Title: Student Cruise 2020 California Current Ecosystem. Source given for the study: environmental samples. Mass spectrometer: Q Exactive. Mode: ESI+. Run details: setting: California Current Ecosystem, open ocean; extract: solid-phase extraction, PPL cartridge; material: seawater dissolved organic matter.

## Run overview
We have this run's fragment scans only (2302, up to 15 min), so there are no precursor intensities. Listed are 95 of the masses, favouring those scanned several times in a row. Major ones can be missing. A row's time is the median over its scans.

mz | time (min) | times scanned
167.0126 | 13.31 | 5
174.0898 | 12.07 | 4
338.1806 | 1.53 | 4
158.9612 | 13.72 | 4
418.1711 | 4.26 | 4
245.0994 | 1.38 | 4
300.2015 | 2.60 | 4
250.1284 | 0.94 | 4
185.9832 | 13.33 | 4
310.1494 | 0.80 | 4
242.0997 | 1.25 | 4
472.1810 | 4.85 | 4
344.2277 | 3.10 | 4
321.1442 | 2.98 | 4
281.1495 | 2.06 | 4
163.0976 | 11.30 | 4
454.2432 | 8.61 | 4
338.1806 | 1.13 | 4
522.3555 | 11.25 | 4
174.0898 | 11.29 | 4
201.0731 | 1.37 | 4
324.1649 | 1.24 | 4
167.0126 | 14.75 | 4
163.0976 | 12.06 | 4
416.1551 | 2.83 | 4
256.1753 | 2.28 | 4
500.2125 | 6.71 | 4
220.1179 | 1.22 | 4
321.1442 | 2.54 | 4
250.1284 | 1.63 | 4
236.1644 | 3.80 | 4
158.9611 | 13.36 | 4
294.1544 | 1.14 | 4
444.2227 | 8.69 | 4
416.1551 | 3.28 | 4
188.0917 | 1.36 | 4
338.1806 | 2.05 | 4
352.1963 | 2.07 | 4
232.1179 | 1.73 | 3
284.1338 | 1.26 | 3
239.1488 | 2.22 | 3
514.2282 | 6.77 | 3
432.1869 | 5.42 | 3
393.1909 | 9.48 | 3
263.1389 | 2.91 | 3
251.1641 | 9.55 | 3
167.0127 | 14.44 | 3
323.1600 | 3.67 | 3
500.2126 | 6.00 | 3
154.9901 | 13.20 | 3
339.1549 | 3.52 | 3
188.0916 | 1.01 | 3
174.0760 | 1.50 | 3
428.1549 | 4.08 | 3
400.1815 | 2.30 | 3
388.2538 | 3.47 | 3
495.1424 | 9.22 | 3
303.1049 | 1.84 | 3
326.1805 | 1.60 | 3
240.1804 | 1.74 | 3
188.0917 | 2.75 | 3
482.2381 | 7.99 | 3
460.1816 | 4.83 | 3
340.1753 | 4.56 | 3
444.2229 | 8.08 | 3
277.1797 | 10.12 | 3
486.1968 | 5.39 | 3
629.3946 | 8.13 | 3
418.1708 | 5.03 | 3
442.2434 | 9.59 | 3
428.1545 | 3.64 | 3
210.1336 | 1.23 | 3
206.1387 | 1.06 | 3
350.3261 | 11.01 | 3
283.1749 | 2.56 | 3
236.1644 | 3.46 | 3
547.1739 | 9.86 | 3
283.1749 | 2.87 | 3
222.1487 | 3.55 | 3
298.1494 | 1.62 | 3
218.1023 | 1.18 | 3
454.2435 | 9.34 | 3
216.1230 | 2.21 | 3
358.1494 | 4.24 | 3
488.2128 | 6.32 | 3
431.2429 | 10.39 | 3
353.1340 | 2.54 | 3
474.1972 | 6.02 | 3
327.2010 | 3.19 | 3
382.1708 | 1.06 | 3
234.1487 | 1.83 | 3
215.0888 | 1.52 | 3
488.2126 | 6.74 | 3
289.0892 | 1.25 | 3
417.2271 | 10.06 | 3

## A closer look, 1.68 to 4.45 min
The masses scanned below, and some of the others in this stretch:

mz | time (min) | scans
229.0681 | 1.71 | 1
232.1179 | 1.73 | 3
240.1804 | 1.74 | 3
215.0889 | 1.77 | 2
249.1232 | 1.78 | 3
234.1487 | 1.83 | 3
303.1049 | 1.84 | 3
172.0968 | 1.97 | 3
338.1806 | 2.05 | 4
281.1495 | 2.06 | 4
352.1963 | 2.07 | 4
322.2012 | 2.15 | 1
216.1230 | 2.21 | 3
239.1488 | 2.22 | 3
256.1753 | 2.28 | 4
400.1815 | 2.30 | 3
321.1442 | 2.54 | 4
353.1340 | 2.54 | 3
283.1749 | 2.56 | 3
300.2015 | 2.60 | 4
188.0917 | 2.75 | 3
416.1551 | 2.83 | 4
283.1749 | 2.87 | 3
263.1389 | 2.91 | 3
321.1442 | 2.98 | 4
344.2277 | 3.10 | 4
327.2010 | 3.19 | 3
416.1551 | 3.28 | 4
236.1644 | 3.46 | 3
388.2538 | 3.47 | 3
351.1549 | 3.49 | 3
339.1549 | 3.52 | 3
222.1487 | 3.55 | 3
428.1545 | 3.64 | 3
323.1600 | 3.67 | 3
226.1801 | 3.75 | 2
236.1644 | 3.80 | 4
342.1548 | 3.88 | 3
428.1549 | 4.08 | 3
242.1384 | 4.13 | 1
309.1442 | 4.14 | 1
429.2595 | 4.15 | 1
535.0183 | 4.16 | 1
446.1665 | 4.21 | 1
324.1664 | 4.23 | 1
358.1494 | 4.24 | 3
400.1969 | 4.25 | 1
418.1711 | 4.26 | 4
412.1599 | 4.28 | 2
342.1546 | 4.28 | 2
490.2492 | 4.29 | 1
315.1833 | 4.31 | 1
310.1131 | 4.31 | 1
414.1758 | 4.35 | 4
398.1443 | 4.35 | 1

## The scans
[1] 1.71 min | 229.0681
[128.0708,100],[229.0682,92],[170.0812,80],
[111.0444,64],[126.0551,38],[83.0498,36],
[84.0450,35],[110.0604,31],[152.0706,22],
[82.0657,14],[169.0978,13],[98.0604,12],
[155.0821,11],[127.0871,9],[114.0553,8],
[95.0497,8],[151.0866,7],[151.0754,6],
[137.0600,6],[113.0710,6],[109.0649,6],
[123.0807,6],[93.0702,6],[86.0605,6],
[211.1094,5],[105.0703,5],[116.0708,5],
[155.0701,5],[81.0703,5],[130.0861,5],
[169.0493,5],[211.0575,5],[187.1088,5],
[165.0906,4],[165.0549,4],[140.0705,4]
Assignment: Ion formula probably C8H14NaO6+. This ion alone may not settle the call. Some main peaks are unassigned, so the spectrum may be mixed.

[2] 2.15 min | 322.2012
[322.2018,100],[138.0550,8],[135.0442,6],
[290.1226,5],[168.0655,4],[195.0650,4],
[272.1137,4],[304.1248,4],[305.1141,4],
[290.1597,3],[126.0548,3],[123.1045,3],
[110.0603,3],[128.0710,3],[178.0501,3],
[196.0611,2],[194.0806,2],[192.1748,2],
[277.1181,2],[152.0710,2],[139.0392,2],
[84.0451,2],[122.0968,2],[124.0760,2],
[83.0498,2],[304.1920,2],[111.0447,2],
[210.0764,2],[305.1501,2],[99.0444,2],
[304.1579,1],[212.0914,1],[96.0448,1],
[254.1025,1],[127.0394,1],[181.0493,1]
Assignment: Ion formula probably C18H28NO4+. This scan alone may not settle the call. Confidence 0.90.
Fragment ions:
m/z 83.0498 C5H7O+
m/z 84.0451 C4H6NO+
m/z 96.0448 C5H6NO+
m/z 99.0444 C5H7O2+
m/z 110.0603 C6H8NO+
m/z 111.0447 C6H7O2+
m/z 122.0968 C8H12N+
m/z 124.0760 C7H10NO+ (loss of C11H18O3)
m/z 126.0548 C6H8NO2+ (loss of C12H20O2)
m/z 127.0394 C6H7O3+ (loss of C12H21NO)
m/z 128.0710 C6H10NO2+ (loss of C12H18O2)
m/z 135.0442 C8H7O2+ (loss of C10H21NO2)
m/z 138.0550 C7H8NO2+ (loss of C11H20O2)
m/z 139.0392 C7H7O3+ (loss of C11H21NO)
m/z 152.0710 C8H10NO2+ (loss of C10H18O2)
m/z 168.0655 C8H10NO3+ (loss of C10H18O)
m/z 178.0501 C9H8NO3+ (loss of C9H20O)
m/z 181.0493 C9H9O4+ (loss of C9H19N)
m/z 192.1748 C13H22N+ (loss of C5H6O4)
m/z 195.0650 C10H11O4+ (loss of C8H17N)
m/z 196.0611 C9H10NO4+ (loss of C9H18)
m/z 210.0764 C10H12NO4+ (loss of C8H16)
m/z 304.1920 C18H26NO3+ (loss of H2O)
m/z 322.2018 C18H28NO4+ (precursor)

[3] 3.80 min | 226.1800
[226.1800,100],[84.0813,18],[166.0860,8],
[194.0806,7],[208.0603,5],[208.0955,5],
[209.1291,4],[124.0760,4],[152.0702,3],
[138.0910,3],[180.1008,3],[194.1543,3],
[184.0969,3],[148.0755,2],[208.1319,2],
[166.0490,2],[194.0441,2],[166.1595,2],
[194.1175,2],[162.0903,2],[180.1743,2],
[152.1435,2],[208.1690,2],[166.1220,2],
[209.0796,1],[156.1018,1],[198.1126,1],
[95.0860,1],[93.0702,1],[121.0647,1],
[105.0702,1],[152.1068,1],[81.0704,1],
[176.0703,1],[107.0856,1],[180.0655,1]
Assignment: Ion formula C13H24NO2+; adduct and structure open. This scan alone may not settle the call.

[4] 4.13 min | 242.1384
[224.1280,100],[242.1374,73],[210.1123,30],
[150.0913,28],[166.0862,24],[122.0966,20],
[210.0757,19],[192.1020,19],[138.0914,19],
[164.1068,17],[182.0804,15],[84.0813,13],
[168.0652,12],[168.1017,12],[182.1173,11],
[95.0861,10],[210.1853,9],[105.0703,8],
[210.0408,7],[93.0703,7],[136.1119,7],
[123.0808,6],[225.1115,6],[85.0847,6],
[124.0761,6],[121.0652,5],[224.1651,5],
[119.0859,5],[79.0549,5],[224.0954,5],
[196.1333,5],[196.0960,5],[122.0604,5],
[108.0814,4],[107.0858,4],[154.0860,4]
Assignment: Precursor loses H2O to 224.1280, CH4O to 210.1123, C2H4O2 to 182.1173. By mass alone: 138.0914 C8H12NO+, 124.0761 C7H10NO+, 123.0808 C8H11O+, 122.0966 C8H12N+, 121.0652 C8H9O+, 119.0859 C9H11+, 105.0703 C8H9+, 95.0861 C7H11+, 93.0703 C7H9+, 84.0813 C5H10N+, 79.0549 C6H7+.

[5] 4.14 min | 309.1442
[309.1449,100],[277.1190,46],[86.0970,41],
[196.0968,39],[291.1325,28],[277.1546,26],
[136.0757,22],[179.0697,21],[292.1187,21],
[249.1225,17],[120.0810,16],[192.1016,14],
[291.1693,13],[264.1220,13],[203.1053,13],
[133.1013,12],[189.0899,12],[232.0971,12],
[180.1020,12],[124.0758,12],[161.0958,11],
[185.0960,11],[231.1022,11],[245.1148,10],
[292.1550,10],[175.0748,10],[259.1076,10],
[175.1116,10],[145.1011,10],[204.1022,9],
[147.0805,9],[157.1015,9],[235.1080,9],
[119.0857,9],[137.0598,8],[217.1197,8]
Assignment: Ion C15H21N2O5+, likely [M+H]+ of C15H20N2O5; structure open. Confidence 0.85. Class: Carboxylic acids and derivatives.
Fragment ions:
m/z 86.0970 C5H12N+
m/z 119.0857 C9H11+ (loss of C6H10N2O5)
m/z 120.0810 C8H10N+ (loss of C7H11NO5)
m/z 124.0758 C7H10NO+ (loss of C8H11NO4)
m/z 133.1013 C10H13+ (loss of C5H8N2O5)
m/z 136.0757 C8H10NO+ (loss of C7H11NO4)
m/z 137.0598 C8H9O2+ (loss of C7H12N2O3)
m/z 145.1011 C11H13+ (loss of C4H8N2O5)
m/z 147.0805 C10H11O+ (loss of C5H10N2O4)
m/z 157.1015 C12H13+ (loss of C3H8N2O5)
m/z 161.0958 C11H13O+ (loss of C4H8N2O4)
m/z 175.1116 C12H15O+ (loss of C3H6N2O4)
m/z 180.1020 C10H14NO2+ (loss of C5H7NO3)
m/z 185.0960 C13H13O+ (loss of C2H8N2O4)
m/z 192.1016 C11H14NO2+ (loss of C4H7NO3)
m/z 196.0968 C10H14NO3+ (loss of C5H7NO2)
m/z 204.1022 C12H14NO2+ (loss of C3H7NO3)
m/z 217.1197 C9H17N2O4+ (loss of C6H4O)
m/z 231.1022 C14H15O3+ (loss of CH6N2O2)
m/z 232.0971 C13H14NO3+ (loss of C2H7NO2)
m/z 235.1080 C12H15N2O3+ (loss of C3H6O2)
m/z 245.1148 C10H17N2O5+ (loss of C5H4)
m/z 259.1076 C14H15N2O3+
m/z 277.1190 C14H17N2O4+ (loss of CH4O)
m/z 292.1187 C15H18NO5+ (loss of NH3)
m/z 309.1449 C15H21N2O5+ (precursor)

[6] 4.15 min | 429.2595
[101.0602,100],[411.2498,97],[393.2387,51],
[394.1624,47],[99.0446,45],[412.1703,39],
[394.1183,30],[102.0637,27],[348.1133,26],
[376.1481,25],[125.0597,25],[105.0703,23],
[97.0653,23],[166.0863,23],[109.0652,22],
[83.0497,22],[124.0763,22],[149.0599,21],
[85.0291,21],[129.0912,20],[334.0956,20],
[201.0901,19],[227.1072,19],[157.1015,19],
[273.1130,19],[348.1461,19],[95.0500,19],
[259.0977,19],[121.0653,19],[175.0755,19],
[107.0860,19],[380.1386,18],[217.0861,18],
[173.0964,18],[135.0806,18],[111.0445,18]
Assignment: Ion C21H37N2O7+, likely [M+H]+ of C21H36N2O7; structure open. This scan alone may not settle the call. Confidence 0.80.
Fragment ions:
m/z 83.0497 C5H7O+
m/z 85.0291 C4H5O2+
m/z 95.0500 C6H7O+
m/z 97.0653 C6H9O+
m/z 99.0446 C5H7O2+
m/z 101.0602 C5H9O2+
m/z 105.0703 C8H9+
m/z 107.0860 C8H11+
m/z 109.0652 C7H9O+
m/z 111.0445 C6H7O2+
m/z 121.0653 C8H9O+
m/z 124.0763 C7H10NO+
m/z 125.0597 C7H9O2+
m/z 129.0912 C7H13O2+
m/z 135.0806 C9H11O+
m/z 149.0599 C9H9O2+
m/z 157.1015 C12H13+
m/z 166.0863 C9H12NO2+
m/z 173.0964 C12H13O+
m/z 175.0755 C11H11O2+
m/z 217.0861 C13H13O3+
m/z 227.1072 C15H15O2+
m/z 393.2387 C21H33N2O5+ (loss of 2 H2O)
m/z 411.2498 C21H35N2O6+ (loss of H2O)

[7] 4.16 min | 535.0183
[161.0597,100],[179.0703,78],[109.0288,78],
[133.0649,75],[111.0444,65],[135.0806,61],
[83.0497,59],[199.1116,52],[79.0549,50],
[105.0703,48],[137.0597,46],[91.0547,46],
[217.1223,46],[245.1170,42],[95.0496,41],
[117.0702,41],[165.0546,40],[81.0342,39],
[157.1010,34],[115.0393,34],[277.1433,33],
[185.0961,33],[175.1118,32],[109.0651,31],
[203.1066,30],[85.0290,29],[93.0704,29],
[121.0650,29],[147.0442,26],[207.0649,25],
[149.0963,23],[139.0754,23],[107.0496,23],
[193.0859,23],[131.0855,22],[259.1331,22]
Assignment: By mass alone: 149.0963 C10H13O+, 135.0806 C9H11O+, 131.0855 C10H11+, 121.0650 C8H9O+, 117.0702 C9H9+, 115.0393 C5H7O3+, 111.0444 C6H7O2+, 109.0651 C7H9O+, 109.0288 C6H5O2+, 107.0496 C7H7O+, 105.0703 C8H9+, 95.0496 C6H7O+, 93.0704 C7H9+, 91.0547 C7H7+, 85.0290 C4H5O2+, 83.0497 C5H7O+, 81.0342 C5H5O+, 79.0549 C6H7+.

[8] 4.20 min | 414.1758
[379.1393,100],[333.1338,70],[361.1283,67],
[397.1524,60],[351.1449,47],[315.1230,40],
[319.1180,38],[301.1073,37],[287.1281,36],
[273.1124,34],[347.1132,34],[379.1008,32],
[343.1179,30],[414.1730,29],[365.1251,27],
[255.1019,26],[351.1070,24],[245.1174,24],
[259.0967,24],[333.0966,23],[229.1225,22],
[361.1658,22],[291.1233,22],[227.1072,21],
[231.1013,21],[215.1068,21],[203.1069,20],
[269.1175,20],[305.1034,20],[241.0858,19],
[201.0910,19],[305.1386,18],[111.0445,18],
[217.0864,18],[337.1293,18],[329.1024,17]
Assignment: Ion C19H28NO9+, likely [M+NH4]+ of C19H24O9; structure open. Confidence 0.97.
Fragment ions:
m/z 111.0445 C6H7O2+
m/z 201.0910 C13H13O2+
m/z 203.1069 C13H15O2+
m/z 215.1068 C14H15O2+ (loss of C5H13NO7)
m/z 217.0864 C13H13O3+ (loss of C6H15NO6)
m/z 227.1072 C15H15O2+
m/z 229.1225 C15H17O2+ (loss of C4H11NO7)
m/z 231.1013 C14H15O3+ (loss of C5H13NO6)
m/z 245.1174 C15H17O3+ (loss of C4H11NO6)
m/z 255.1019 C16H15O3+
m/z 269.1175 C17H17O3+
m/z 273.1124 C16H17O4+
m/z 287.1281 C17H19O4+
m/z 291.1233 C16H19O5+ (loss of C3H9NO4)
m/z 301.1073 C17H17O5+
m/z 305.1034 C16H17O6+
m/z 305.1386 C17H21O5+ (loss of C2H7NO4)
m/z 315.1230 C18H19O5+
m/z 319.1180 C17H19O6+
m/z 329.1024 C18H17O6+
m/z 333.1338 C18H21O6+
m/z 337.1293 C17H21O7+ (loss of C2H7NO2)
m/z 343.1179 C19H19O6+
m/z 347.1132 C18H19O7+
m/z 351.1449 C18H23O7+ (loss of CH5NO2)
m/z 361.1283 C19H21O7+ (loss of 2 H2O + NH3)
m/z 365.1251 C18H21O8+
m/z 379.1393 C19H23O8+ (loss of H2O + NH3)
m/z 414.1730 C19H28NO9+ (precursor)

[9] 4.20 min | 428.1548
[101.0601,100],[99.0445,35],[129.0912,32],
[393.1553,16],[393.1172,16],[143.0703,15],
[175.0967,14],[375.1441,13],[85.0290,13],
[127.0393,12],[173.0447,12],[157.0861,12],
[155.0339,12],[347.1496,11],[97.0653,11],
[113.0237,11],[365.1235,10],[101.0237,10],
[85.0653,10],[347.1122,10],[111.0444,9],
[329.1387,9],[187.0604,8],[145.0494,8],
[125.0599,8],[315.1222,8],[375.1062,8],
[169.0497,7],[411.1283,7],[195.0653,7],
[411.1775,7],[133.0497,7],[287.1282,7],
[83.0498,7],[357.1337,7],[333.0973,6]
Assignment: Ion C19H26NO10+, likely [M+NH4]+ of C19H22O10; structure open. This scan alone may not settle the call. Confidence 0.79.
Fragment ions:
m/z 83.0498 C5H7O+
m/z 85.0290 C4H5O2+
m/z 85.0653 C5H9O+
m/z 97.0653 C6H9O+
m/z 99.0445 C5H7O2+
m/z 101.0237 C4H5O3+
m/z 101.0601 C5H9O2+
m/z 111.0444 C6H7O2+
m/z 113.0237 C5H5O3+
m/z 125.0599 C7H9O2+
m/z 127.0393 C6H7O3+
m/z 129.0912 C7H13O2+
m/z 133.0497 C5H9O4+
m/z 143.0703 C7H11O3+
m/z 145.0494 C6H9O4+
m/z 155.0339 C7H7O4+
m/z 157.0861 C8H13O3+
m/z 169.0497 C8H9O4+
m/z 173.0447 C7H9O5+
m/z 175.0967 C8H15O4+
m/z 187.0604 C8H11O5+
m/z 195.0653 C10H11O4+
m/z 287.1282 C17H19O4+ (loss of C2H7NO6)
m/z 333.0973 C17H17O7+
m/z 365.1235 C18H21O8+ (loss of CH5NO2)
m/z 411.1283 C19H23O10+ (loss of NH3)

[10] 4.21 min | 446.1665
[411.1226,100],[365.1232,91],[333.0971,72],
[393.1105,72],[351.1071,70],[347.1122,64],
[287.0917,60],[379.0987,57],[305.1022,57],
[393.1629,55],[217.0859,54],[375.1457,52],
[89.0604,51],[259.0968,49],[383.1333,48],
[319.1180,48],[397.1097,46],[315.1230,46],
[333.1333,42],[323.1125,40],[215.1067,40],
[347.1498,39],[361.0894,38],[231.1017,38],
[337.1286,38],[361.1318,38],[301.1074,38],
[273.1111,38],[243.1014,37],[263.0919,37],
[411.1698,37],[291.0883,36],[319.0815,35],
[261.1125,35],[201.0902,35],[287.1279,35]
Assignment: Ion formula probably C19H28NO11+. Confidence 0.69.
Fragment ions:
m/z 89.0604 C4H9O2+
m/z 215.1067 C14H15O2+
m/z 217.0859 C13H13O3+
m/z 231.1017 C14H15O3+
m/z 243.1014 C15H15O3+
m/z 261.1125 C15H17O4+ (loss of C4H11NO7)
m/z 263.0919 C14H15O5+ (loss of C5H13NO6)
m/z 287.0917 C16H15O5+
m/z 287.1279 C17H19O4+
m/z 301.1074 C17H17O5+
m/z 305.1022 C16H17O6+
m/z 315.1230 C18H19O5+
m/z 319.0815 C16H15O7+
m/z 319.1180 C17H19O6+
m/z 323.1125 C16H19O7+ (loss of C3H9NO4)
m/z 333.0971 C17H17O7+
m/z 333.1333 C18H21O6+
m/z 337.1286 C17H21O7+ (loss of C2H7NO4)
m/z 365.1232 C18H21O8+
m/z 393.1629 C16H27NO10+•

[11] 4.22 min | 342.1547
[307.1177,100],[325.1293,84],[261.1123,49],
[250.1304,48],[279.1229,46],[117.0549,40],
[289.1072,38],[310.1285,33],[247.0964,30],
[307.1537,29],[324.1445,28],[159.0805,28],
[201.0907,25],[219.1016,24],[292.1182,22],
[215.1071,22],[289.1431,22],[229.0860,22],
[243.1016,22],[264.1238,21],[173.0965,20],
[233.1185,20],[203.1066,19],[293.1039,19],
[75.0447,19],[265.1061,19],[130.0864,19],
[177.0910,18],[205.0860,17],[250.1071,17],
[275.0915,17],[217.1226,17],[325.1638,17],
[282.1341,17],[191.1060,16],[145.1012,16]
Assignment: Ion formula C16H24NO7+; adduct and structure open. Confidence 1.00.
Fragment ions:
m/z 75.0447 C3H7O2+
m/z 117.0549 C5H9O3+
m/z 145.1012 C11H13+ (loss of C5H11NO7)
m/z 159.0805 C11H11O+ (loss of C5H13NO6)
m/z 173.0965 C12H13O+ (loss of C4H11NO6)
m/z 177.0910 C11H13O2+ (loss of C5H11NO5)
m/z 201.0907 C13H13O2+
m/z 203.1066 C13H15O2+ (loss of C3H9NO5)
m/z 205.0860 C12H13O3+ (loss of C4H11NO4)
m/z 215.1071 C14H15O2+
m/z 217.1226 C14H17O2+ (loss of C2H7NO5)
m/z 219.1016 C13H15O3+ (loss of C3H9NO4)
m/z 229.0860 C14H13O3+
m/z 233.1185 C14H17O3+ (loss of C2H7NO4)
m/z 243.1016 C15H15O3+
m/z 247.0964 C14H15O4+
m/z 261.1123 C15H17O4+
m/z 264.1238 C14H18NO4+ (loss of C2H6O3)
m/z 275.0915 C15H15O5+
m/z 279.1229 C15H19O5+ (loss of CH5NO2)
m/z 282.1341 C14H20NO5+ (loss of C2H4O2)
m/z 289.1072 C16H17O5+ (loss of 2 H2O + NH3)
m/z 292.1182 C15H18NO5+
m/z 307.1177 C16H19O6+ (loss of H2O + NH3)
m/z 310.1285 C15H20NO6+ (loss of CH4O)
m/z 324.1445 C16H22NO6+ (loss of H2O)
m/z 325.1293 C16H21O7+ (loss of NH3)

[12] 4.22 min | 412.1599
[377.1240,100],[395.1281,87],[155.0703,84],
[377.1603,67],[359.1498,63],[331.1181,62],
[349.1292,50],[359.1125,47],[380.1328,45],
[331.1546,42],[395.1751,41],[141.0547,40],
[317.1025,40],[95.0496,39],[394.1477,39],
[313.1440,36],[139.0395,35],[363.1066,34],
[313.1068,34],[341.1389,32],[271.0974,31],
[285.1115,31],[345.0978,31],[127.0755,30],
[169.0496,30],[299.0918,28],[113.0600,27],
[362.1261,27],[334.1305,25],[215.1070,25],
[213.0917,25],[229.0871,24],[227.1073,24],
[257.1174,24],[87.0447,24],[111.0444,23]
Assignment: Ion formula C19H26NO9+; adduct and structure open. Confidence 0.94.
Fragment ions:
m/z 87.0447 C4H7O2+
m/z 95.0496 C6H7O+
m/z 111.0444 C6H7O2+
m/z 113.0600 C6H9O2+
m/z 127.0755 C7H11O2+
m/z 139.0395 C7H7O3+
m/z 141.0547 C7H9O3+
m/z 155.0703 C8H11O3+
m/z 169.0496 C8H9O4+
m/z 213.0917 C14H13O2+ (loss of C5H13NO7)
m/z 215.1070 C14H15O2+ (loss of C5H11NO7)
m/z 227.1073 C15H15O2+ (loss of C4H11NO7)
m/z 229.0871 C14H13O3+ (loss of C5H13NO6)
m/z 257.1174 C16H17O3+ (loss of C3H9NO6)
m/z 271.0974 C16H15O4+
m/z 299.0918 C17H15O5+
m/z 317.1025 C17H17O6+
m/z 331.1181 C18H19O6+
m/z 334.1305 C17H20NO6+ (loss of C2H6O3)
m/z 345.0978 C18H17O7+
m/z 349.1292 C18H21O7+ (loss of CH5NO2)
m/z 359.1125 C19H19O7+ (loss of 2 H2O + NH3)
m/z 377.1240 C19H21O8+ (loss of H2O + NH3)

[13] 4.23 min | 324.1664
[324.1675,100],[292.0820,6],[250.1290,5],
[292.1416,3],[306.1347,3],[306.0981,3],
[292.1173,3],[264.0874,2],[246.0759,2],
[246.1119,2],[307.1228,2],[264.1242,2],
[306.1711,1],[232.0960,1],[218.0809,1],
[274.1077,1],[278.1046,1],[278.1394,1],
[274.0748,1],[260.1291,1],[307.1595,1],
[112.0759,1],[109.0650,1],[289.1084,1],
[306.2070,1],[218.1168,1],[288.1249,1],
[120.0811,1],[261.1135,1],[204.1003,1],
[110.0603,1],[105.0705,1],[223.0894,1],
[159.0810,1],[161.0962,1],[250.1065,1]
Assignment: Precursor loses CH4O to 292.1416. By mass alone: 161.0962 C11H13O+, 120.0811 C8H10N+, 112.0759 C6H10NO+, 110.0603 C6H8NO+, 109.0650 C7H9O+, 105.0705 C8H9+.

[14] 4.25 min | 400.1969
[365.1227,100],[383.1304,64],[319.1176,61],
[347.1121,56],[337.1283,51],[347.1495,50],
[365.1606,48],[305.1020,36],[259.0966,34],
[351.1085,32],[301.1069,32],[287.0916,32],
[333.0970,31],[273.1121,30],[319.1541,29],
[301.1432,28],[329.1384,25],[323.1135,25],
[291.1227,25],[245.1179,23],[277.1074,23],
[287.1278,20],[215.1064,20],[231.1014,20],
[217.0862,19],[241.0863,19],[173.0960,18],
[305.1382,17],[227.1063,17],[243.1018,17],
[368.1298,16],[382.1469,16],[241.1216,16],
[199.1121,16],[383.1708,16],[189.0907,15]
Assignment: Ion C19H30NO8+, likely [M+NH4]+ of C19H26O8; structure open. Confidence 0.94.
Fragment ions:
m/z 173.0960 C12H13O+
m/z 189.0907 C12H13O2+
m/z 199.1121 C14H15O+
m/z 215.1064 C14H15O2+
m/z 217.0862 C13H13O3+
m/z 273.1121 C16H17O4+
m/z 287.0916 C16H15O5+
m/z 287.1278 C17H19O4+
m/z 291.1227 C16H19O5+
m/z 301.1069 C17H17O5+
m/z 305.1020 C16H17O6+
m/z 305.1382 C17H21O5+
m/z 319.1176 C17H19O6+
m/z 319.1541 C18H23O5+
m/z 323.1135 C16H19O7+
m/z 329.1384 C19H21O5+
m/z 337.1283 C17H21O7+
m/z 347.1495 C19H23O6+ (loss of 2 H2O + NH3)
m/z 365.1606 C19H25O7+ (loss of H2O + NH3)
m/z 383.1708 C19H27O8+ (loss of NH3)

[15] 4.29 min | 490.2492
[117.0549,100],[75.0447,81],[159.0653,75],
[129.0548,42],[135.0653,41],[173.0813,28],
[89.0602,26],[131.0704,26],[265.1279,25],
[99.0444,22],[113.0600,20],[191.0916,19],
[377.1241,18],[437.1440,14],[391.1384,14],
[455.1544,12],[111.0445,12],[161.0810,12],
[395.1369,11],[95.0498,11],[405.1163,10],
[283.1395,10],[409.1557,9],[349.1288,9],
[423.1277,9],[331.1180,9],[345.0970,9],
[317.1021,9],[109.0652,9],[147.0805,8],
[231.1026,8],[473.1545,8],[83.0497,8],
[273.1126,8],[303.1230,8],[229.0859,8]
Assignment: Ion C19H40NO13+, likely [M+NH4]+ of C19H36O13; structure open. Confidence 0.84.
Fragment ions:
m/z 75.0447 C3H7O2+
m/z 83.0497 C5H7O+
m/z 89.0602 C4H9O2+
m/z 95.0498 C6H7O+
m/z 99.0444 C5H7O2+
m/z 109.0652 C7H9O+
m/z 111.0445 C6H7O2+
m/z 113.0600 C6H9O2+
m/z 117.0549 C5H9O3+
m/z 129.0548 C6H9O3+
m/z 131.0704 C6H11O3+
m/z 135.0653 C5H11O4+
m/z 147.0805 C10H11O+
m/z 159.0653 C7H11O4+
m/z 161.0810 C7H13O4+
m/z 173.0813 C8H13O4+
m/z 191.0916 C8H15O5+
m/z 229.0859 C14H13O3+
m/z 231.1026 C14H15O3+
m/z 283.1395 C11H23O8+

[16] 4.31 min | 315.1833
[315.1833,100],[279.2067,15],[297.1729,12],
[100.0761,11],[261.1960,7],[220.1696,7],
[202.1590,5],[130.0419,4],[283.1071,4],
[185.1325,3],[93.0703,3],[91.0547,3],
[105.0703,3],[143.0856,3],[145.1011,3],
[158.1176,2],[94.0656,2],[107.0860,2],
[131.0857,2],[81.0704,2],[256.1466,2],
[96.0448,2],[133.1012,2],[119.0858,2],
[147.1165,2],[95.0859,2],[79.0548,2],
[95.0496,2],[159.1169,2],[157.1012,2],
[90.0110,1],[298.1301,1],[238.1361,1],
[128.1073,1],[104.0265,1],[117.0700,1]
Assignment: Precursor loses H2O to 297.1729, HCl to 279.2067. By mass alone: 159.1169 C12H15+, 157.1012 C12H13+, 145.1011 C11H13+, 143.0856 C11H11+, 133.1012 C10H13+, 131.0857 C10H11+, 128.1073 C7H14NO+, 119.0858 C9H11+, 117.0700 C9H9+, 107.0860 C8H11+, 105.0703 C8H9+, 100.0761 C5H10NO+, 96.0448 C5H6NO+, 95.0859 C7H11+, 95.0496 C6H7O+, 94.0656 C6H8N+, 93.0703 C7H9+, 91.0547 C7H7+, 81.0704 C6H9+, 79.0548 C6H7+. Candidate ion formulas, none certain: C16H28ClN2O2+, score 0.18.

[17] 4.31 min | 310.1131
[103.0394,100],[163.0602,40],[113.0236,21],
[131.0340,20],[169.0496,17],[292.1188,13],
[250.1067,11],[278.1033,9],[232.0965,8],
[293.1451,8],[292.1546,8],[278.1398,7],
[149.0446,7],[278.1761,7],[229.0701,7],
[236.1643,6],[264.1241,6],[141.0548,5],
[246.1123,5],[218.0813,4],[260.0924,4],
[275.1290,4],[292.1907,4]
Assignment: Ion C11H20NO9+, likely [M+NH4]+ of C11H16O9; structure open. Confidence 0.85.
Fragment ions:
m/z 103.0394 C4H7O3+
m/z 113.0236 C5H5O3+ (loss of C6H15NO6)
m/z 131.0340 C5H7O4+ (loss of C6H13NO5)
m/z 141.0548 C7H9O3+ (loss of C4H11NO6)
m/z 149.0446 C5H9O5+ (loss of C6H11NO4)
m/z 163.0602 C6H11O5+ (loss of C5H9NO4)
m/z 169.0496 C8H9O4+

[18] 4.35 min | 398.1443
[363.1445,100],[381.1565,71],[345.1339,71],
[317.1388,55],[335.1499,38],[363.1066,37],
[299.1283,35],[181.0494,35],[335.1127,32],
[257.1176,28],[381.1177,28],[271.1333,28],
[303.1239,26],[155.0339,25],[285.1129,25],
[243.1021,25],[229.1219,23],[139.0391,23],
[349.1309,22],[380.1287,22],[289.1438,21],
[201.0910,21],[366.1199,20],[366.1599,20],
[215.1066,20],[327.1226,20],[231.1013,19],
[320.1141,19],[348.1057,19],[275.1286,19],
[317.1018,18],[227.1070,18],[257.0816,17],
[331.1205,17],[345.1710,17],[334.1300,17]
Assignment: Ion formula C18H24NO9+; adduct and structure open.

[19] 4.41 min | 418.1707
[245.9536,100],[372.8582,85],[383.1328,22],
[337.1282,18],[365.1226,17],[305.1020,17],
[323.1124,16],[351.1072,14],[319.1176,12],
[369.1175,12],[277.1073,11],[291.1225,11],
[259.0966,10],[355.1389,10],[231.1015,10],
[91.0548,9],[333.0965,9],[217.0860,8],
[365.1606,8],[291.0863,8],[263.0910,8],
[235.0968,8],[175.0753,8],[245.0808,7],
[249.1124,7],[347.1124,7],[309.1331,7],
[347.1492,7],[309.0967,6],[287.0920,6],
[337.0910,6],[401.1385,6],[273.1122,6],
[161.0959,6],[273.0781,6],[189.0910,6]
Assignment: Ion C18H28NO10+, likely [M+NH4]+ of C18H24O10; structure open.

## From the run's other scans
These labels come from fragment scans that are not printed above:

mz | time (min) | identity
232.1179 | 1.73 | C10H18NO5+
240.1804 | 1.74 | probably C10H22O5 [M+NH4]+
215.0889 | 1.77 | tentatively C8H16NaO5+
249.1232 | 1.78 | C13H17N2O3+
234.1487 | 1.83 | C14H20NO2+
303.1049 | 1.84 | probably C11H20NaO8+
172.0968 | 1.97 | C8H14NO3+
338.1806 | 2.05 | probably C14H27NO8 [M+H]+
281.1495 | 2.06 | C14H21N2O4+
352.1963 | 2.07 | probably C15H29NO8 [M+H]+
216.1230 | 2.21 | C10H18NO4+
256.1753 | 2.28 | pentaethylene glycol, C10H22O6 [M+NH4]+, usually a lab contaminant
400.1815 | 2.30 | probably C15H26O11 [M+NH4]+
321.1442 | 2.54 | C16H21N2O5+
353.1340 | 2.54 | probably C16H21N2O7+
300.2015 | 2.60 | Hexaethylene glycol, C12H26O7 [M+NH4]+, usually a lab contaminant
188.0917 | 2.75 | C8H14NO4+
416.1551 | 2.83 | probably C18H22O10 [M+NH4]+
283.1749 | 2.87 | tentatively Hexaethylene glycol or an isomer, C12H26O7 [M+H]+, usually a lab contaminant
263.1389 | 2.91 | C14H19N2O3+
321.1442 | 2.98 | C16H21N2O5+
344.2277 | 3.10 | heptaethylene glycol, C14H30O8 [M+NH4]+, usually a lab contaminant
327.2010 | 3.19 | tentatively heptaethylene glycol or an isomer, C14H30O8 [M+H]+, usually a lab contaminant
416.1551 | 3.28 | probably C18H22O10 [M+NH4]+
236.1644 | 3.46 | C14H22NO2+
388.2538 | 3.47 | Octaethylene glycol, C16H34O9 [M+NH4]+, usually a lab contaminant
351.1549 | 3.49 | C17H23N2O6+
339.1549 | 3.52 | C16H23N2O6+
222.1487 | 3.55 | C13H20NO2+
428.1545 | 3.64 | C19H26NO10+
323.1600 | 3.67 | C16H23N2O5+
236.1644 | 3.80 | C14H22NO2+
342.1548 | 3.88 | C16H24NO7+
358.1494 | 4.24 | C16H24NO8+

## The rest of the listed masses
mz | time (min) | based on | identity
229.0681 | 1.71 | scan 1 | tentatively C8H14NaO6+ (the spectrum may be mixed)
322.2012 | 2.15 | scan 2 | tentatively C18H28NO4+
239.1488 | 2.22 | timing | probably [M+H]+ of the molecule that gives 256.1753 (pentaethylene glycol), usually a lab contaminant
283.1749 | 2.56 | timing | probably [M+H]+ of the molecule that gives 300.2015 (Hexaethylene glycol), usually a lab contaminant
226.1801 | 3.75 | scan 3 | probably C13H24NO2+
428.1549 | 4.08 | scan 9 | probably C19H22O10 [M+NH4]+
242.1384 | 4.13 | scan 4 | unknown
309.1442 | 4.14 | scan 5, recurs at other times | probably C15H20N2O5 [M+H]+ (perhaps background, or a peak's tail)
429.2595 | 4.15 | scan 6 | probably C21H36N2O7 [M+H]+
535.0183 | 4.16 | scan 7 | unknown
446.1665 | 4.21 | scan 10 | tentatively C19H28NO11+
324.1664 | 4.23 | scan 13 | unknown
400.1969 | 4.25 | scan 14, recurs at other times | probably C19H26O8 [M+NH4]+ (perhaps background, or a peak's tail)
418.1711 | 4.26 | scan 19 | probably C18H24O10 [M+NH4]+
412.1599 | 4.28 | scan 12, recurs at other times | C19H26NO9+ (perhaps background, or a peak's tail)
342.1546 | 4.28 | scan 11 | C16H24NO7+
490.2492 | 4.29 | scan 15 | probably C19H36O13 [M+NH4]+
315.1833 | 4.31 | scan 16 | unknown
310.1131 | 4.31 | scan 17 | probably C11H16O9 [M+NH4]+
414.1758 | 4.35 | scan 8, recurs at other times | probably C19H24O9 [M+NH4]+ (perhaps background, or a peak's tail)
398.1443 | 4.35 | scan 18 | probably C18H24NO9+

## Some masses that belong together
- At 2.28 min, 2 masses probably come from one molecule, pentaethylene glycol (C10H22O6), usually a lab contaminant: 256.1753 [M+NH4]+ and 239.1488 [M+H]+.
- At 2.60 min, 2 masses probably come from one molecule, Hexaethylene glycol (C12H26O7), usually a lab contaminant: 300.2015 [M+NH4]+ and 283.1749 [M+H]+.